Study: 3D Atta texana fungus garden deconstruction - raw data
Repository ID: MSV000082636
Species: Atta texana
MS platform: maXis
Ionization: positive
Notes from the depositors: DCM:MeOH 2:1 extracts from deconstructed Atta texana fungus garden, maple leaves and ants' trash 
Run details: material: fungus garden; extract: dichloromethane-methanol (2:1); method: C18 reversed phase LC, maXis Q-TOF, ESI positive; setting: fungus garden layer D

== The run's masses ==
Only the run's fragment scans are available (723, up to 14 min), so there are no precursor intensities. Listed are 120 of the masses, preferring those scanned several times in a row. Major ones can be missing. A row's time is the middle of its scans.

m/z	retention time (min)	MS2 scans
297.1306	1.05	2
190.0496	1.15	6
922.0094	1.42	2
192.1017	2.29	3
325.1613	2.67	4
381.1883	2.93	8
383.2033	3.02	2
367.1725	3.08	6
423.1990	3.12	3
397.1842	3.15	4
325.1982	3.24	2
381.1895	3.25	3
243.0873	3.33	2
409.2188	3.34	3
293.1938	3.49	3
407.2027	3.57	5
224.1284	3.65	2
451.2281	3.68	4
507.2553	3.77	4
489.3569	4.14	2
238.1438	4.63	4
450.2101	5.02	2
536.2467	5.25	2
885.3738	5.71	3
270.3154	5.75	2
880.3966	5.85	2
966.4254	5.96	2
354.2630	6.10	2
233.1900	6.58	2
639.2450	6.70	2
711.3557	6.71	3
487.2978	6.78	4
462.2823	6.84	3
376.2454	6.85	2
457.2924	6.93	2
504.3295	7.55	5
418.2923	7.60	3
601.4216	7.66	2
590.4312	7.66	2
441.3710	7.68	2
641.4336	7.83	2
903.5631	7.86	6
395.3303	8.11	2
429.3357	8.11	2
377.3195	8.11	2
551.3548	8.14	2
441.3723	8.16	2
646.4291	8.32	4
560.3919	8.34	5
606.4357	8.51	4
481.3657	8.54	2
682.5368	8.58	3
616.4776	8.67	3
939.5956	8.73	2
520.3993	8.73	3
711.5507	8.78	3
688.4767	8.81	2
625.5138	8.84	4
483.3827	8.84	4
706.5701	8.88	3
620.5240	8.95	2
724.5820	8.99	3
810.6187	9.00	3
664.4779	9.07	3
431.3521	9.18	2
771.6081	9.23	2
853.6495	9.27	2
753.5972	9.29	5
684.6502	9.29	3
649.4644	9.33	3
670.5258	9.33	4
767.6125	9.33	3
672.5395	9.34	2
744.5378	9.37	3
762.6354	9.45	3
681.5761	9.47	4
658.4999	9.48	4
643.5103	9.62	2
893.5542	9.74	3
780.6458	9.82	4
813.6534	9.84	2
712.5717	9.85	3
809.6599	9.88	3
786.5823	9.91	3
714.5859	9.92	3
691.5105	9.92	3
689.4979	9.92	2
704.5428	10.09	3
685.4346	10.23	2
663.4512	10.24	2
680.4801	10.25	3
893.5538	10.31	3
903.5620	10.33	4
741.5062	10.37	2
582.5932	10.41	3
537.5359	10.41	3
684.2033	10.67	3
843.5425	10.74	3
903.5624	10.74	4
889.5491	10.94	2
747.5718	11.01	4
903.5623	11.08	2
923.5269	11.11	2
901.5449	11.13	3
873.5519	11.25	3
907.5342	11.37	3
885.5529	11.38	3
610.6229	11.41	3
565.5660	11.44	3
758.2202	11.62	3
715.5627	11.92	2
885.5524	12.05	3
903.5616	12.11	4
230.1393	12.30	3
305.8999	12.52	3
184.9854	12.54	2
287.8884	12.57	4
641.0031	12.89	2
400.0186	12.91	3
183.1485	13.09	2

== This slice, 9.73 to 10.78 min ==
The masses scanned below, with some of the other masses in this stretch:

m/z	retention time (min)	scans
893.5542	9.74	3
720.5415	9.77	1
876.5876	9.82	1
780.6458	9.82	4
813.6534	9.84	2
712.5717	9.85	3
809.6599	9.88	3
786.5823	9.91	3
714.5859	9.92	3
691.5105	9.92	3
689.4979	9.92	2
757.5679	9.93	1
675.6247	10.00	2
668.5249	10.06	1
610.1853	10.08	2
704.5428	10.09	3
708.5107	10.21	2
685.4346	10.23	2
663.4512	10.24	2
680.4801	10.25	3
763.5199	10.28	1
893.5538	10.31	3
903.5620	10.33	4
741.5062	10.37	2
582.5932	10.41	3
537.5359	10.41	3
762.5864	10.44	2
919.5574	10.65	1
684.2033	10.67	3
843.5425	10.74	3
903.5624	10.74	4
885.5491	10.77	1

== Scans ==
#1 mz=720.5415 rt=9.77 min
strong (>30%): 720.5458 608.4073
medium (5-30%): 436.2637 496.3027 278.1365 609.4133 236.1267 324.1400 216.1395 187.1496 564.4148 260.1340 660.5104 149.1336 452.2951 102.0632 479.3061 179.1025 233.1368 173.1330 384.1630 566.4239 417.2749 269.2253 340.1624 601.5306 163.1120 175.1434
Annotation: Fragments with one fitting formula: 173.1330 C13H17+, 163.1120 C11H15O+. No formula scored well. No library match.

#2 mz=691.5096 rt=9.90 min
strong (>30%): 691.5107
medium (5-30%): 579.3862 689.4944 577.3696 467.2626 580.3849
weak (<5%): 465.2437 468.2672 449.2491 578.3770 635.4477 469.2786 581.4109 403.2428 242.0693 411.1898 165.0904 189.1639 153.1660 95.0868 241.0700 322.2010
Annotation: Ranked ion formulas (unconfirmed): C36H71N2O10+ 0.12. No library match.

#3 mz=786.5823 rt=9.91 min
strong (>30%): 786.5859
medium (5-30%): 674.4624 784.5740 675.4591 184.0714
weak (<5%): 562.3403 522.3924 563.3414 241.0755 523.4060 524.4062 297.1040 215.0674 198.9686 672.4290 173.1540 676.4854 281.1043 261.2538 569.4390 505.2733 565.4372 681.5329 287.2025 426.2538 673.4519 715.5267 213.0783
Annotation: Fragments with one fitting formula: 173.1540 C10H21O2+. No formula scored well. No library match.

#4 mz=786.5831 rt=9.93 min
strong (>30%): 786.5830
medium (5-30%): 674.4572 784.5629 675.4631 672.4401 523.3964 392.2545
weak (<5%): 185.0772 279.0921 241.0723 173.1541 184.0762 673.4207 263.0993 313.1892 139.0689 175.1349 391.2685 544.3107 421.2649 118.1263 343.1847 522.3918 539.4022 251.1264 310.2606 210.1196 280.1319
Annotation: Fragments with one fitting formula: 173.1541 C10H21O2+. No formula scored well. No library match.

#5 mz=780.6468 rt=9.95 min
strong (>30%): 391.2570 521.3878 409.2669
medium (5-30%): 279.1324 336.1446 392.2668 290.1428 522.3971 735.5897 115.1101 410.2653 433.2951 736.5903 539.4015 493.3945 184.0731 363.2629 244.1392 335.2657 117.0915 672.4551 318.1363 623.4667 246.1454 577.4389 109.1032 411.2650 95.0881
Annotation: Mass differences fit C2H7N to 735.5897. Fragments with one fitting formula: 117.0915 C6H13O2+. No formula scored well. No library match.

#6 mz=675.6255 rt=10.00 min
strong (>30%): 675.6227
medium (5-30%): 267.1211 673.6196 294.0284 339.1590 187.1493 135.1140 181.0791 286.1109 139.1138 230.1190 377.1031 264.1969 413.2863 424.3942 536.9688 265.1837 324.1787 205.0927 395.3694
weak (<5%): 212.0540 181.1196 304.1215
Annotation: Ion formula probably C42H84NaO4+. This ion alone may not settle the call.

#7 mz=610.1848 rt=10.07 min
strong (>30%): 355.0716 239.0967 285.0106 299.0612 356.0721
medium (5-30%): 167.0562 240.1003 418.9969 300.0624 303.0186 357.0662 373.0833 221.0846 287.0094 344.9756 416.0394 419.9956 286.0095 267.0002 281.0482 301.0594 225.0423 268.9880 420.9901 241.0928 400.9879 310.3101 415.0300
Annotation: Reads as siloxane background ion. Estimated probability 0.95.

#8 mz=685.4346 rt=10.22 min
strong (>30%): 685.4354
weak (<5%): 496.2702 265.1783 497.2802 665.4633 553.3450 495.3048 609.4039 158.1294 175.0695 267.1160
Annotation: [M+Na]+ of C42H63O4P, probably Tris(2,4-di-tert-butylphenyl)phosphate, CC(C)(C)c1ccc(OP(=O)(Oc2ccc(C(C)(C)C)cc2C(C)(C)C)Oc2ccc(C(C)(C)C)cc2C(C)(C)C)c(C(C)(C)C)c1. Estimated probability 0.75. Class: Organic phosphoric acids and derivatives. This ion alone may not settle the call.
Peak assignments: 267.1160 C21H15+; 496.2702 C28H42NaO4P+•; 685.4354 C42H63NaO4P+ precursor

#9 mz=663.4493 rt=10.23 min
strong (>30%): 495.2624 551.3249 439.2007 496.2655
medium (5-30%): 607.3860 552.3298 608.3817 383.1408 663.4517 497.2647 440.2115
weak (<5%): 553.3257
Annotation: Appears at about the same time as scan 8, and together they fit one molecule, C42H63O4P, as [M+Na]+ there and [M+H]+ here. So this ion is probably C42H64O4P+.

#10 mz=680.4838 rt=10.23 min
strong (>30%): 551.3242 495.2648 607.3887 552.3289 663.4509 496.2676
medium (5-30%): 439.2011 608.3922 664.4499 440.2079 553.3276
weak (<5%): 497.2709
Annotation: Appears at about the same time as scan 8, and together they fit one molecule, C42H63O4P, as [M+Na]+ there and [M+NH4]+ here. That would make the ion C42H67NO4P+.
Peak assignments: 439.2011 C26H32O4P+; 495.2648 C30H40O4P+; 607.3887 C38H56O4P+ (C4H11N lost); 663.4509 C42H64O4P+ (NH3 lost); 664.4499 C41H63NO4P+ (CH4 lost)

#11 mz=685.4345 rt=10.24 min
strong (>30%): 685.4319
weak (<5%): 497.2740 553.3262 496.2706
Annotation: Ion formula probably C42H63NaO4P+. This ion alone may not settle the call.

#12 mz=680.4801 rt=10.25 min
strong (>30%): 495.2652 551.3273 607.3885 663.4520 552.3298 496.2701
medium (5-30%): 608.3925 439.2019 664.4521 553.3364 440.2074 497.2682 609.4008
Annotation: Appears at about the same time as scan 8, and together they fit one molecule, C42H63O4P, as [M+Na]+ there and [M+NH4]+ here. [M+NH4]+ of C42H63O4P, probably Tris(2,4-di-tert-butylphenyl)phosphate, CC(C)(C)c1ccc(OP(=O)(Oc2ccc(C(C)(C)C)cc2C(C)(C)C)Oc2ccc(C(C)(C)C)cc2C(C)(C)C)c(C(C)(C)C)c1. Estimated probability 0.85.
Peak assignments: 439.2019 C26H32O4P+; 495.2652 C30H40O4P+; 551.3273 C34H48O4P+; 607.3885 C38H56O4P+ (C4H11N lost); 663.4520 C42H64O4P+ (NH3 lost)
Ranked candidates for C42H63O4P [M+NH4]+: Tris(2,4-di-tert-butylphenyl)phosphate, CC(C)(C)c1ccc(OP(=O)(Oc2ccc(C(C)(C)C)cc2C(C)(C)C)Oc2ccc(C(C)(C)C)cc2C(C)(C)C)c(C(C)(C)C)c1 (0.85); other (0.15)

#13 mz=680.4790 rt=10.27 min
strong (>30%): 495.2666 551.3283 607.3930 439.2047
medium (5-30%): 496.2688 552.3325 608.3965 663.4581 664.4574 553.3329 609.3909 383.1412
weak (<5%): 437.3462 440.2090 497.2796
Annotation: Comes out with scan 8, and together they fit one molecule, C42H63O4P, as [M+Na]+ there and [M+NH4]+ here. [M+NH4]+ of C42H63O4P, probably Tris(2,4-di-tert-butylphenyl)phosphate, CC(C)(C)c1ccc(OP(=O)(Oc2ccc(C(C)(C)C)cc2C(C)(C)C)Oc2ccc(C(C)(C)C)cc2C(C)(C)C)c(C(C)(C)C)c1. Estimated probability 0.84. Class: Organic phosphoric acids and derivatives.
Peak assignments: 383.1412 C22H24O4P+; 439.2047 C26H32O4P+; 495.2666 C30H40O4P+; 497.2796 C30H42O4P+; 551.3283 C34H48O4P+; 607.3930 C38H56O4P+ (C4H11N lost)
Ranked candidates for C42H63O4P [M+NH4]+: Tris(2,4-di-tert-butylphenyl)phosphate, CC(C)(C)c1ccc(OP(=O)(Oc2ccc(C(C)(C)C)cc2C(C)(C)C)Oc2ccc(C(C)(C)C)cc2C(C)(C)C)c(C(C)(C)C)c1 (0.84); other (0.16)

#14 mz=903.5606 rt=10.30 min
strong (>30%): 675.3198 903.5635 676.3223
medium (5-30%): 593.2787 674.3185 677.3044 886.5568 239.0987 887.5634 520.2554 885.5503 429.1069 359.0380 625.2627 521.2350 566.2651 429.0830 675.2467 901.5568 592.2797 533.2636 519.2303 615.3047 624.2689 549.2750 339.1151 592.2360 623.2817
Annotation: C55H75N4O7+; most likely C55H74N4O7 as [M+H]+. No structure assigned. This scan alone may not settle the call. Estimated probability 0.79.
Peak assignments: 239.0987 C6H15N4O6+; 339.1151 C27H15+; 429.0830 C22H13N4O6+; 429.1069 C24H17N2O6+; 533.2636 C31H37N2O6+; 549.2750 C35H37N2O4+; 566.2651 C34H36N3O5+; 592.2797 C36H38N3O5+; 593.2787 C37H39NO6+•; 615.3047 C36H43N2O7+; 624.2689 C36H38N3O7+; 625.2627 C35H37N4O7+; 674.3185 C41H44N3O6+; 675.3198 C40H43N4O6+; 885.5503 C55H73N4O6+ (H2O lost); 886.5568 C55H74N4O6+•

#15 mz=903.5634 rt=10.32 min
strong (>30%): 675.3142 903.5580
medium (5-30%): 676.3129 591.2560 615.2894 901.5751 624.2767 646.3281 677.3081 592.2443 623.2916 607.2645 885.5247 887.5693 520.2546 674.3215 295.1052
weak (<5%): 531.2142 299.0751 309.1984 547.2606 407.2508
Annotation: C55H75N4O7+; most likely C55H74N4O7 as [M+H]+. No structure assigned. This scan alone may not settle the call. Estimated probability 0.79.
Peak assignments: 407.2508 C17H35N4O7+; 547.2606 C35H35N2O4+; 592.2443 C35H34N3O6+; 646.3281 C40H44N3O5+; 674.3215 C41H44N3O6+; 675.3142 C40H43N4O6+; 676.3129 C41H44N2O7+•; 903.5580 C55H75N4O7+ precursor

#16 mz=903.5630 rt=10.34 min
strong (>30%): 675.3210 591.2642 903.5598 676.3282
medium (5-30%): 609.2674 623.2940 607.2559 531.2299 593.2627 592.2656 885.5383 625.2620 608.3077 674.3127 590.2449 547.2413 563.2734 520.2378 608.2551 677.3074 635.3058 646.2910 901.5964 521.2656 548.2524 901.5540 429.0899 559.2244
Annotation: C55H75N4O7+; most likely C55H74N4O7 as [M+H]+. No structure assigned. This scan alone may not settle the call. Estimated probability 0.76.
Peak assignments: 531.2299 C34H31N2O4+; 547.2413 C31H35N2O7+; 548.2524 C34H34N3O4+; 559.2244 C35H31N2O5+; 563.2734 C32H39N2O7+; 593.2627 C36H37N2O6+; 607.2559 C35H35N4O6+; 609.2674 C35H37N4O6+; 625.2620 C35H37N4O7+; 646.2910 C39H40N3O6+; 674.3127 C42H44NO7+; 675.3210 C42H45NO7+•; 676.3282 C42H46NO7+

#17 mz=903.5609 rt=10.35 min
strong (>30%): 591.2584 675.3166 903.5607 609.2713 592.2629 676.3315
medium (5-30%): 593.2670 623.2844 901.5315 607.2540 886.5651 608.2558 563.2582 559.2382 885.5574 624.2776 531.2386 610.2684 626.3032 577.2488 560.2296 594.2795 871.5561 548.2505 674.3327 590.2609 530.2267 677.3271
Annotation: Ion formula probably C55H75N4O7+. Estimated probability 0.61. Class: Tetrapyrroles and derivatives.
Peak assignments: 530.2267 C30H32N3O6+; 560.2296 C35H32N2O5+•; 591.2584 C35H35N4O5+; 593.2670 C36H37N2O6+; 607.2540 C35H35N4O6+; 609.2713 C35H37N4O6+; 610.2684 C36H38N2O7+•; 623.2844 C36H39N4O6+; 626.3032 C42H42O5+•; 675.3166 C40H43N4O6+; 903.5607 C55H75N4O7+ precursor

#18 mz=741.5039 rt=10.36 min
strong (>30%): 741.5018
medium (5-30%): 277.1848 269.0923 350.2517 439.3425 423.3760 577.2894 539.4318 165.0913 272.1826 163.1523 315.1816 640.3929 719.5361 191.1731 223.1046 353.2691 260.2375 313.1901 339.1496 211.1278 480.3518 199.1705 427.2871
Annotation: Ion formula probably C39H75NaO9P+. This scan alone may not settle the call.

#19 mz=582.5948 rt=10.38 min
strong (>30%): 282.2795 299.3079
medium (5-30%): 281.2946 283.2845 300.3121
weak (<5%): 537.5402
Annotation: C36H76N3O2+; most likely C36H72N2O2 as [M+NH4]+. No structure assigned. Estimated probability 0.70.
Peak assignments: 281.2946 C18H37N2+; 282.2795 C18H36NO+
Ranked candidates for C36H72N2O2 [M+NH4]+: N-[2-(hexadecanoylamino)ethyl]octadecanamide, CCCCCCCCCCCCCCCCCC(=O)NCCNC(=O)CCCCCCCCCCCCCCC (0.48); other (0.52)

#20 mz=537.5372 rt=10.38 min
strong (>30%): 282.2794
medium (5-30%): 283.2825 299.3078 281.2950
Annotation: Tentatively N-[2-(hexadecanoylamino)ethyl]hexadecanamide, CCCCCCCCCCCCCCCC(=O)NCCNC(=O)CCCCCCCCCCCCCCC or a related isomer (C34H68N2O2, [M+H]+). Estimated probability 0.68. Class: Fatty Acyls.
Peak assignments: 281.2950 C18H37N2+; 282.2794 C18H36NO+

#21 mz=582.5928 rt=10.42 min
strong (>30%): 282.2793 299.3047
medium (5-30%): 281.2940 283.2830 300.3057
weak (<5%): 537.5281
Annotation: Likely N-[2-(hexadecanoylamino)ethyl]octadecanamide, CCCCCCCCCCCCCCCCCC(=O)NCCNC(=O)CCCCCCCCCCCCCCC or a close isomer (C36H72N2O2, [M+NH4]+). Estimated probability 0.71.
Peak assignments: 281.2940 C18H37N2+; 282.2793 C18H36NO+; 299.3047 C18H39N2O+

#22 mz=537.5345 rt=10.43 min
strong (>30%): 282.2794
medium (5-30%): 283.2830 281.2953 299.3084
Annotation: Tentatively N-[2-(hexadecanoylamino)ethyl]hexadecanamide, CCCCCCCCCCCCCCCC(=O)NCCNC(=O)CCCCCCCCCCCCCCC or a related isomer (C34H68N2O2, [M+H]+). Estimated probability 0.68. Class: Fatty Acyls.
Peak assignments: 281.2953 C18H37N2+; 282.2794 C18H36NO+

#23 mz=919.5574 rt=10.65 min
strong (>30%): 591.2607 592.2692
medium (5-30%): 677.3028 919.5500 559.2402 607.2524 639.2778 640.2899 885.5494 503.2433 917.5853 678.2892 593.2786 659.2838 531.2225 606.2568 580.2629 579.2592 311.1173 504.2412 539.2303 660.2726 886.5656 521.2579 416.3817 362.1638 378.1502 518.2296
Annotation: Ion formula probably C55H75N4O8+. This ion alone may not settle the call. Estimated probability 0.56.
Peak assignments: 311.1173 C21H15N2O+; 362.1638 C25H20N3+; 378.1502 C26H20NO2+; 504.2412 C36H30N3+; 521.2579 C25H37N4O8+; 531.2225 C29H31N4O6+; 539.2303 C31H31N4O5+; 559.2402 C32H35N2O7+; 579.2592 C34H35N4O5+; 580.2629 C31H38N3O8+; 591.2607 C35H35N4O5+; 592.2692 C37H38NO6+; 593.2786 C37H39NO6+•; 606.2568 C36H36N3O6+; 607.2524 C35H35N4O6+; 639.2778 C36H39N4O7+; 640.2899 C38H42NO8+; 659.2838 C41H41NO7+•; 678.2892 C40H42N2O8+•; 919.5500 C55H75N4O8+ precursor

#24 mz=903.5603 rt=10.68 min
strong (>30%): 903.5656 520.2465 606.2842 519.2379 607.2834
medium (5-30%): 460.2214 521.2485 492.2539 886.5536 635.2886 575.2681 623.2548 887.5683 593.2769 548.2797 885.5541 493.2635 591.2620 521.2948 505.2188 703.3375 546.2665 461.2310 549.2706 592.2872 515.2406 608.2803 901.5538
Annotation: C55H75N4O7+; most likely C55H74N4O7 as [M+H]+. No structure assigned. This scan alone may not settle the call. Estimated probability 0.76.
Peak assignments: 460.2214 C27H30N3O4+; 492.2539 C33H34NO3+; 505.2188 C30H33O7+; 515.2406 C32H35O6+; 520.2465 C34H34NO4+; 548.2797 C36H38NO4+; 549.2706 C30H37N4O6+; 575.2681 C37H37NO5+•; 591.2620 C35H35N4O5+; 593.2769 C35H37N4O5+; 606.2842 C38H40NO6+; 635.2886 C37H39N4O6+; 703.3375 C43H47N2O7+; 885.5541 C55H73N4O6+ (H2O lost); 903.5656 C55H75N4O7+ precursor

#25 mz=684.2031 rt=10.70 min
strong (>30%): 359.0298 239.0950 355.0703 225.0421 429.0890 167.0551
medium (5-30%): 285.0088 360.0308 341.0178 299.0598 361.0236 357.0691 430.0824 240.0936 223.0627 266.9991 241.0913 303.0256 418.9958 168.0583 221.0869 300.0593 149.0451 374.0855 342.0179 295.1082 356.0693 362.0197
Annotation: Reads as siloxane background ion. Estimated probability 0.95.

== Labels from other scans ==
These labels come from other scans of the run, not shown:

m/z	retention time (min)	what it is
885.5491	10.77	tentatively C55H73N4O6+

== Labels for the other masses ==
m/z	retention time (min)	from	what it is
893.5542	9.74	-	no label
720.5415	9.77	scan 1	no label
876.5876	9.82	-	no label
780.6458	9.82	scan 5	no label
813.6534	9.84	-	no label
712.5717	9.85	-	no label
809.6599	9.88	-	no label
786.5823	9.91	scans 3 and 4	no label
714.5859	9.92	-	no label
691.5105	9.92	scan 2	no label
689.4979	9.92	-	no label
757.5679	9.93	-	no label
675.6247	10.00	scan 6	tentatively C42H84NaO4+
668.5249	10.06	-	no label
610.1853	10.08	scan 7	probably a siloxane background ion
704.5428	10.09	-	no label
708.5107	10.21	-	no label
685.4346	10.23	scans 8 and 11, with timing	probably [M+Na]+ of the molecule that gives 680.4801 (likely Tris(2,4-di-tert-butylphenyl)phosphate), usually a lab contaminant
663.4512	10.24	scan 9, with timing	probably [M+H]+ of the molecule that gives 680.4801 (likely Tris(2,4-di-tert-butylphenyl)phosphate), usually a lab contaminant
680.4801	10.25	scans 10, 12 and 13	likely Tris(2,4-di-tert-butylphenyl)phosphate, C42H63O4P [M+NH4]+, usually a lab contaminant
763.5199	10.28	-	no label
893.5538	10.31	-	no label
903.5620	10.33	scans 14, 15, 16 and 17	probably C55H74N4O7 [M+H]+
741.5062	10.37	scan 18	tentatively C39H75NaO9P+
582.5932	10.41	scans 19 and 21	likely N-[2-(hexadecanoylamino)ethyl]octadecanamide or an isomer, C36H72N2O2 [M+NH4]+, usually a lab contaminant
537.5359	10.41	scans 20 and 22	tentatively N-[2-(hexadecanoylamino)ethyl]hexadecanamide or an isomer, C34H68N2O2 [M+H]+, usually a lab contaminant
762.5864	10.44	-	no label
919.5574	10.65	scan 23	tentatively C55H75N4O8+
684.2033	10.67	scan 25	probably a siloxane background ion
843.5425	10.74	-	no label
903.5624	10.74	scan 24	probably C55H74N4O7 [M+H]+

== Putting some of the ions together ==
- At 10.25 min, 3 masses probably come from one molecule, likely Tris(2,4-di-tert-butylphenyl)phosphate (C42H63O4P), usually a lab contaminant: 680.4801 [M+NH4]+, 663.4512 [M+H]+ and 685.4346 [M+Na]+.